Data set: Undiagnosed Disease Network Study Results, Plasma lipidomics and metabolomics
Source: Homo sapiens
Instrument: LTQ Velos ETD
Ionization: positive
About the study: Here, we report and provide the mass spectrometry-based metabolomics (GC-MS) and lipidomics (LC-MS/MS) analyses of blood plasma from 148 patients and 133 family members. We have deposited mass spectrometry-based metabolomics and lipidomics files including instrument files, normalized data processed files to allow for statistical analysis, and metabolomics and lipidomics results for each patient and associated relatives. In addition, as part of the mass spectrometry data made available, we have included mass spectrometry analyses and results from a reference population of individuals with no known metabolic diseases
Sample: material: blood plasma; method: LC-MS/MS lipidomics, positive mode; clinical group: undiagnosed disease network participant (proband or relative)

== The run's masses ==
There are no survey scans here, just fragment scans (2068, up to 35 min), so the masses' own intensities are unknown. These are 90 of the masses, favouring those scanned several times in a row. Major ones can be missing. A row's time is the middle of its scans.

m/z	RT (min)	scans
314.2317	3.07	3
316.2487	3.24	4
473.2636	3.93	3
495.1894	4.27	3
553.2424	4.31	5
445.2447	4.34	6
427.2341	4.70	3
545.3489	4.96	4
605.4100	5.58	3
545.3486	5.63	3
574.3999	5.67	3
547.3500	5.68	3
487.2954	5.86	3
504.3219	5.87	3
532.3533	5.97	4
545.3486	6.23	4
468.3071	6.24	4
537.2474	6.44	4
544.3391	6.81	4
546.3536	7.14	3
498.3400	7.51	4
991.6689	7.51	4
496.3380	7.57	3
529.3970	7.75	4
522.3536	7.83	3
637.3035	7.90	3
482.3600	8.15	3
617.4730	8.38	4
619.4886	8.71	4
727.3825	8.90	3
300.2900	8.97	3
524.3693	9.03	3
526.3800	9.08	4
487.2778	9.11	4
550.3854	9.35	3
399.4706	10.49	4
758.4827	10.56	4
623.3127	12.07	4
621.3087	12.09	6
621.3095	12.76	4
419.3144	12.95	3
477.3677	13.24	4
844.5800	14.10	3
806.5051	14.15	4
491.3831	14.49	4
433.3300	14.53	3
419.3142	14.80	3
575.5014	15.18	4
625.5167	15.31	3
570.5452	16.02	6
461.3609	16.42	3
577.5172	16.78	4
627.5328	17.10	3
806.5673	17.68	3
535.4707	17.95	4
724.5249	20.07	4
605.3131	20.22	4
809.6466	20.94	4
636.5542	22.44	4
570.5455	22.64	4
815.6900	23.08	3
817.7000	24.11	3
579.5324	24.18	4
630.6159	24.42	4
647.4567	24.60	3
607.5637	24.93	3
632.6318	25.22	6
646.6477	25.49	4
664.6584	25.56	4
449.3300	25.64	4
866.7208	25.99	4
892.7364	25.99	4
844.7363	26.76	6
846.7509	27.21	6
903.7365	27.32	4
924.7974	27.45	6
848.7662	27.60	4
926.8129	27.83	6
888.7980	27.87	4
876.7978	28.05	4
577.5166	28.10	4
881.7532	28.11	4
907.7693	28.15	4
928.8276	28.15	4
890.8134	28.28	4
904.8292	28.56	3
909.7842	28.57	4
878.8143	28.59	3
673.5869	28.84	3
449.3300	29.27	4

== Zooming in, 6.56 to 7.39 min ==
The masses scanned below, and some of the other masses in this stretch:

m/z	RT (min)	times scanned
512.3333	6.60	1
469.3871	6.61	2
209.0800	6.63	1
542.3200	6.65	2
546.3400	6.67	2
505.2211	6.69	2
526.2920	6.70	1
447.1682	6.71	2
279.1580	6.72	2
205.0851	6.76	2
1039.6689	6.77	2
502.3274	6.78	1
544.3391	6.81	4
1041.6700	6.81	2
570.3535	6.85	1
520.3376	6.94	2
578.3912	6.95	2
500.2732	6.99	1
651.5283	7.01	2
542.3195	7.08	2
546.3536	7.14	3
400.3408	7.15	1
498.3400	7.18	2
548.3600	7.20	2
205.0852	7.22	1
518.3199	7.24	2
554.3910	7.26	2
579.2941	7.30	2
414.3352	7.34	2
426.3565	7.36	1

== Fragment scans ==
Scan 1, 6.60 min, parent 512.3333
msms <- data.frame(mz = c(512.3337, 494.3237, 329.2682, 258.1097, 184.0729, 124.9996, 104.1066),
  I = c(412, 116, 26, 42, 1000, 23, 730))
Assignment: Tentatively the lipid LPC 16:0;O (C24H50NO8P, [M+H]+). (p = 0.97).
Peak formulas, by exact mass:
  104.1066 = C5H14NO+
  184.0729 = C5H15NO4P+
  258.1097 = C8H21NO6P+
  494.3237 = C24H49NO7P+
  512.3337 = precursor

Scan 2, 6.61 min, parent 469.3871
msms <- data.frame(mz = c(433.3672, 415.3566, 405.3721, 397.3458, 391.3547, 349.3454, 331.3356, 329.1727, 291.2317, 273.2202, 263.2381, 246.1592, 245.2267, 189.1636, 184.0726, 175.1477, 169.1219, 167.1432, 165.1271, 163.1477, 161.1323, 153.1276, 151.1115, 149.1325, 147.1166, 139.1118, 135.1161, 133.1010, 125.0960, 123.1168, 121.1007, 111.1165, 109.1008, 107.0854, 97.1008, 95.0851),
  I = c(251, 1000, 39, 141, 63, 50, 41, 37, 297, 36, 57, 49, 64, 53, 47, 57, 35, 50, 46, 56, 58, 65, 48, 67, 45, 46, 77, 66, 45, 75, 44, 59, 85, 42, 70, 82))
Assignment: Ion C28H53O5+, likely [M+H]+ of C28H52O5; structure open. (p = 0.71).
Peak formulas, by exact mass:
  95.0851 = C7H11+
  97.1008 = C7H13+
  107.0854 = C8H11+
  109.1008 = C8H13+
  111.1165 = C8H15+
  121.1007 = C9H13+
  123.1168 = C9H15+
  125.0960 = C8H13O+
  133.1010 = C10H13+
  135.1161 = C10H15+
  139.1118 = C9H15O+
  147.1166 = C11H15+
  149.1325 = C11H17+
  151.1115 = C10H15O+
  153.1276 = C10H17O+
  161.1323 = C12H17+
  163.1477 = C12H19+
  165.1271 = C11H17O+
  167.1432 = C11H19O+
  175.1477 = C13H19+
  189.1636 = C14H21+
  245.2267 = C18H29+
  331.3356 = C24H43+
  349.3454 = C24H45O+
  391.3547 = C26H47O2+
  397.3458 = C28H45O+
  415.3566 = C28H47O2+
  433.3672 = C28H49O3+

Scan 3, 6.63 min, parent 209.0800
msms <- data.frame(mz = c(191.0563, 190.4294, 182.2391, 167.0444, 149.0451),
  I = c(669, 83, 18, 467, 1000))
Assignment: Tentative composition C11H13O4+. Some main peaks are unassigned, so the spectrum may be mixed.

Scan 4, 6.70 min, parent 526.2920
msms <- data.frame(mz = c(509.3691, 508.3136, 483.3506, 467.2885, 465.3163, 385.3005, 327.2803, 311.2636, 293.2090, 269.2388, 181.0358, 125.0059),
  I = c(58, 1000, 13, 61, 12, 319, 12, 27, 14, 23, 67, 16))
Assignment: Tentative composition C30H36N7O2+. A better scan would help confirm this.

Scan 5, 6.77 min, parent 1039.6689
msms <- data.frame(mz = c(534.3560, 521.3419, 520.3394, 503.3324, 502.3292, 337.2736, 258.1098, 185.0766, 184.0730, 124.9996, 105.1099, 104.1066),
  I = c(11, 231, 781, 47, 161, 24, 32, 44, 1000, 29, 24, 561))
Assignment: Tentative composition C52H101N2O14P2+. (p = 0.84).
Peak formulas, by exact mass:
  104.1066 = C5H14NO+
  184.0730 = C5H15NO4P+

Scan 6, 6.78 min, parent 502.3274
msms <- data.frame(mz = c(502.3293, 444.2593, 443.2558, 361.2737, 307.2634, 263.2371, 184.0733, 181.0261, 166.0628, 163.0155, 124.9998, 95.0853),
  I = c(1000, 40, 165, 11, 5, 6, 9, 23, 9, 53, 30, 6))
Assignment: Tentative composition C26H49NO6P+. (p = 0.88).
Peak formulas, by exact mass:
  124.9998 = C2H6O4P+
  163.0155 = C5H8O4P+
  166.0628 = C5H13NO3P+
  181.0261 = C5H10O5P+
  184.0733 = C5H15NO4P+
  361.2737 = C23H37O3+
  443.2558 = C23H40O6P+
  502.3293 = precursor

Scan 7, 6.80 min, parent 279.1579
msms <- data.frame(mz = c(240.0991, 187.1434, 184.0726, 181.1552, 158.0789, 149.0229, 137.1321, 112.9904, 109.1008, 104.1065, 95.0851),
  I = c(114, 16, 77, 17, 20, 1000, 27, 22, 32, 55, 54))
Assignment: [M+H]+ of C16H22O4; a weak lead is Dibutyl phthalate, CCCCOC(=O)c1ccccc1C(=O)OCCCC or something close to it. (p = 0.50).
Peak formulas, by exact mass:
  95.0851 = C7H11+
  149.0229 = C8H5O3+

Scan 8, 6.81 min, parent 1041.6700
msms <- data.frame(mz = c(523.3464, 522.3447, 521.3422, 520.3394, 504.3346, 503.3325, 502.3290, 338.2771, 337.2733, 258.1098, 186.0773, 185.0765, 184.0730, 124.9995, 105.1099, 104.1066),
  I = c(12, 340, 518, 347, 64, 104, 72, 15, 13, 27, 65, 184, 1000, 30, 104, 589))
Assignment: Tentative composition C52H101N2O14P2+. What was isolated is the M+2 isotope of that ion. (p = 0.54)

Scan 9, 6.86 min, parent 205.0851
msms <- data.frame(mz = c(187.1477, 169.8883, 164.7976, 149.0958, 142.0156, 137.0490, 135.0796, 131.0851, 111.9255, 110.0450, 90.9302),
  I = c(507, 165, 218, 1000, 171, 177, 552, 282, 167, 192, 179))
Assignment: Ion formula C12H13O3+; adduct and structure open. (p = 0.90).
Ranked candidates for C12H12O3 [M+H]+:
  CC12CCC(=O)C=C1C1C=CC(O1)C2=O (0.16)
  Cc1c(C)c2ccc(O)c(C)c2oc1=O (0.06)
  3,5,6-trimethylbenzene-1,2,4-tricarbaldehyde, Cc1c(C)c(C=O)c(C=O)c(C)c1C=O (0.06)
  6-ethyl-7-hydroxy-4-methyl-2H-chromen-2-one, CCc1cc2c(C)cc(=O)oc2cc1O (0.03)
  4-ethyl-7-hydroxy-8-methyl-2H-chromen-2-one, CCc1cc(=O)oc2c(C)c(O)ccc12 (0.03)
  not listed (0.66)
Peak formulas, by exact mass:
  131.0851 = C10H11+
  135.0796 = C9H11O+
  149.0958 = C10H13O+

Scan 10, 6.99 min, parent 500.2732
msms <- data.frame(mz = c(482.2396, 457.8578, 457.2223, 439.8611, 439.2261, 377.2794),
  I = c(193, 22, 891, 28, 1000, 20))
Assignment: Ion formula C23H44NNaO7P+; adduct and structure open. A better scan would help confirm this.

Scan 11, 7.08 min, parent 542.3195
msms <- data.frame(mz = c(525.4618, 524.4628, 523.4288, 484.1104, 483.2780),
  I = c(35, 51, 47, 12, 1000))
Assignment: Ion formula C26H50NNaO7P+; adduct and structure open. A better scan would help confirm this. Some main peaks are unassigned, so the spectrum may be mixed.

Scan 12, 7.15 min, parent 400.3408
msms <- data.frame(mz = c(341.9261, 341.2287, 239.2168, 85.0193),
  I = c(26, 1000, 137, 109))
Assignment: Ion formula C23H46NO4+; adduct and structure open. Some main peaks are unassigned, so the spectrum may be mixed.

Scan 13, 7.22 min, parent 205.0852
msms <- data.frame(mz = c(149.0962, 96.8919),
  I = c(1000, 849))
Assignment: Tentative composition C12H13O3+. A better scan would help confirm this. (p = 0.82).
Ranked candidates for C12H12O3 [M+H]+:
  3,5,6-trimethylbenzene-1,2,4-tricarbaldehyde, Cc1c(C)c(C=O)c(C=O)c(C)c1C=O (0.16)
  O=Cc1oc2c(c1C1CC1)C(=O)CCC2 (0.04)
  not listed (0.80)
Peak formulas, by exact mass:
  149.0962 = C10H13O+

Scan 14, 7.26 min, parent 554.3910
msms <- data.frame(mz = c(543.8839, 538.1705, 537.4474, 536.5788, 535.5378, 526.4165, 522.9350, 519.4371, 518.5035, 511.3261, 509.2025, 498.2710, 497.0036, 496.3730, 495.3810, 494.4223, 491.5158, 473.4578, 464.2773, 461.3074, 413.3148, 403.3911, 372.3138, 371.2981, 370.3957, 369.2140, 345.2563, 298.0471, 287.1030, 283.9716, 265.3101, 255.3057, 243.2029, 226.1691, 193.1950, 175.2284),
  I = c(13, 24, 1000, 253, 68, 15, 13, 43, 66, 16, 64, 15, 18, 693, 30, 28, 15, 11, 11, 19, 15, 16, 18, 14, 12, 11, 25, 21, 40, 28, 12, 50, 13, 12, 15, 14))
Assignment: Tentative composition C26H57N3O7P+. A better scan would help confirm this.

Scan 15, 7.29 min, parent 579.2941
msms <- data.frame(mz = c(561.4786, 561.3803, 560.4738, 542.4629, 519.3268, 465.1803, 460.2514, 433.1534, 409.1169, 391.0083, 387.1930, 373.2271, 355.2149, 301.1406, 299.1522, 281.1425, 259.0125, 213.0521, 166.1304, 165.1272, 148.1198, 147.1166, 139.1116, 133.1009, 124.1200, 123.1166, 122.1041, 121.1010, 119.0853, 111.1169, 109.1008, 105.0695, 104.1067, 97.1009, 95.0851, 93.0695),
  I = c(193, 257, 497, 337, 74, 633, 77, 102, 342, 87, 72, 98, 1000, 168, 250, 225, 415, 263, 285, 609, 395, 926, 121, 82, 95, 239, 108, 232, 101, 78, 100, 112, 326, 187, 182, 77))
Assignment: Fragments with one fitting formula: 165.1272 C11H17O+, 147.1166 C11H15+, 139.1116 C9H15O+, 133.1009 C10H13+, 123.1166 C9H15+, 121.1010 C9H13+, 119.0853 C9H11+, 111.1169 C8H15+, 109.1008 C8H13+, 105.0695 C8H9+, 104.1067 C5H14NO+, 97.1009 C7H13+, 95.0851 C7H11+, 93.0695 C7H9+. Possible markers: 104.1067 (choline).

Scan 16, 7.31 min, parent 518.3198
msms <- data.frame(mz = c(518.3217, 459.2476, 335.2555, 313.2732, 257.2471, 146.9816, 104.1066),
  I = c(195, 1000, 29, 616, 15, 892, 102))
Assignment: Tentatively the lipid LPC 16:0 (C24H50NO7P, [M+Na]+). (p = 0.64).
Peak formulas, by exact mass:
  104.1066 = C5H14NO+
  146.9816 = C2H5NaO4P+
  313.2732 = C19H37O3+
  459.2476 = C21H41NaO7P+
  518.3217 = precursor

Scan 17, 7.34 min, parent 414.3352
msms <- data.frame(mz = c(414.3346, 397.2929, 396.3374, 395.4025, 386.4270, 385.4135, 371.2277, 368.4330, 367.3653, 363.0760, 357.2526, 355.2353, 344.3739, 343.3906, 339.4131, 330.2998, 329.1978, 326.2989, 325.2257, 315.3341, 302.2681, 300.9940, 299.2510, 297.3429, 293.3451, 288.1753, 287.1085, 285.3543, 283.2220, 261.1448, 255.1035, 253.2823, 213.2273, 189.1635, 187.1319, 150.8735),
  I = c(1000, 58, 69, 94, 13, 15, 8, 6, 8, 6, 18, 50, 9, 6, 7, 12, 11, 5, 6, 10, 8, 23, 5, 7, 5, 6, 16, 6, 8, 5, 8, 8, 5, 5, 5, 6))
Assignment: Tentative composition C27H44NO2+.

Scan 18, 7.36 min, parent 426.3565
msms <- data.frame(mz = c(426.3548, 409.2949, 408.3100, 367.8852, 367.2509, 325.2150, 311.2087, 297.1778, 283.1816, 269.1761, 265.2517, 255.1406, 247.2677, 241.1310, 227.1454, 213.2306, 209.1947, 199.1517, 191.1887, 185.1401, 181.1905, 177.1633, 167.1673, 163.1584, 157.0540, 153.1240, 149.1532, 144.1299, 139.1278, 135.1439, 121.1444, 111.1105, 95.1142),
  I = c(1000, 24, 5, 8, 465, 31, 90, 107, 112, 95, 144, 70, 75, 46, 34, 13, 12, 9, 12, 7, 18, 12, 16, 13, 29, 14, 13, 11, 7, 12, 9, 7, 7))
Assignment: Tentative composition C25H48NO4+. A better scan would help confirm this.

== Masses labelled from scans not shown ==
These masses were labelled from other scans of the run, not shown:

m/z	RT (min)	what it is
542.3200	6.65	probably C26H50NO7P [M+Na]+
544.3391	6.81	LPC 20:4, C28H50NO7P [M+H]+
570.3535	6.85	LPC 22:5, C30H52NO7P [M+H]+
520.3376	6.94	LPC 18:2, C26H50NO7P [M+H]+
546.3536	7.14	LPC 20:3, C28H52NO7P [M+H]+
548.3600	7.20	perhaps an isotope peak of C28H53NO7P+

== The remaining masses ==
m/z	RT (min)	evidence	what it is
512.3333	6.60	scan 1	tentatively LPC 16:0;O, C24H50NO8P [M+H]+
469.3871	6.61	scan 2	probably C28H52O5 [M+H]+
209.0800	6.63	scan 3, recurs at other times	tentatively C11H13O4+ (the spectrum may be mixed) (perhaps background, or a peak's tail)
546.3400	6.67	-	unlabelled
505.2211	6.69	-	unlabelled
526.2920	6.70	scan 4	tentatively C30H36N7O2+
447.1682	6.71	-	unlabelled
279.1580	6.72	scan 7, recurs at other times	tentatively Dibutyl phthalate or an isomer, C16H22O4 [M+H]+, usually a lab contaminant (perhaps background, or a peak's tail)
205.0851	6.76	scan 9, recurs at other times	C12H13O3+ (perhaps background, or a peak's tail)
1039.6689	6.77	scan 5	tentatively C52H101N2O14P2+
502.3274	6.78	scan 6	tentatively C26H49NO6P+
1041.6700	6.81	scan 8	perhaps an isotope peak of C52H101N2O14P2+
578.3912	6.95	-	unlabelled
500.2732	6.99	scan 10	probably C23H44NNaO7P+
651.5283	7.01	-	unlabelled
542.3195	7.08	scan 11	probably C26H50NNaO7P+ (the spectrum may be mixed)
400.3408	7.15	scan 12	probably C23H46NO4+ (the spectrum may be mixed)
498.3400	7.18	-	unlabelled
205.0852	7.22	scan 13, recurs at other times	tentatively C12H13O3+ (perhaps background, or a peak's tail)
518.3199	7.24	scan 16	tentatively LPC 16:0, C24H50NO7P [M+Na]+
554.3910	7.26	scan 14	tentatively C26H57N3O7P+
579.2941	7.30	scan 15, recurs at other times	unlabelled (perhaps background, or a peak's tail)
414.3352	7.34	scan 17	tentatively C27H44NO2+
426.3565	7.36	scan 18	tentatively C25H48NO4+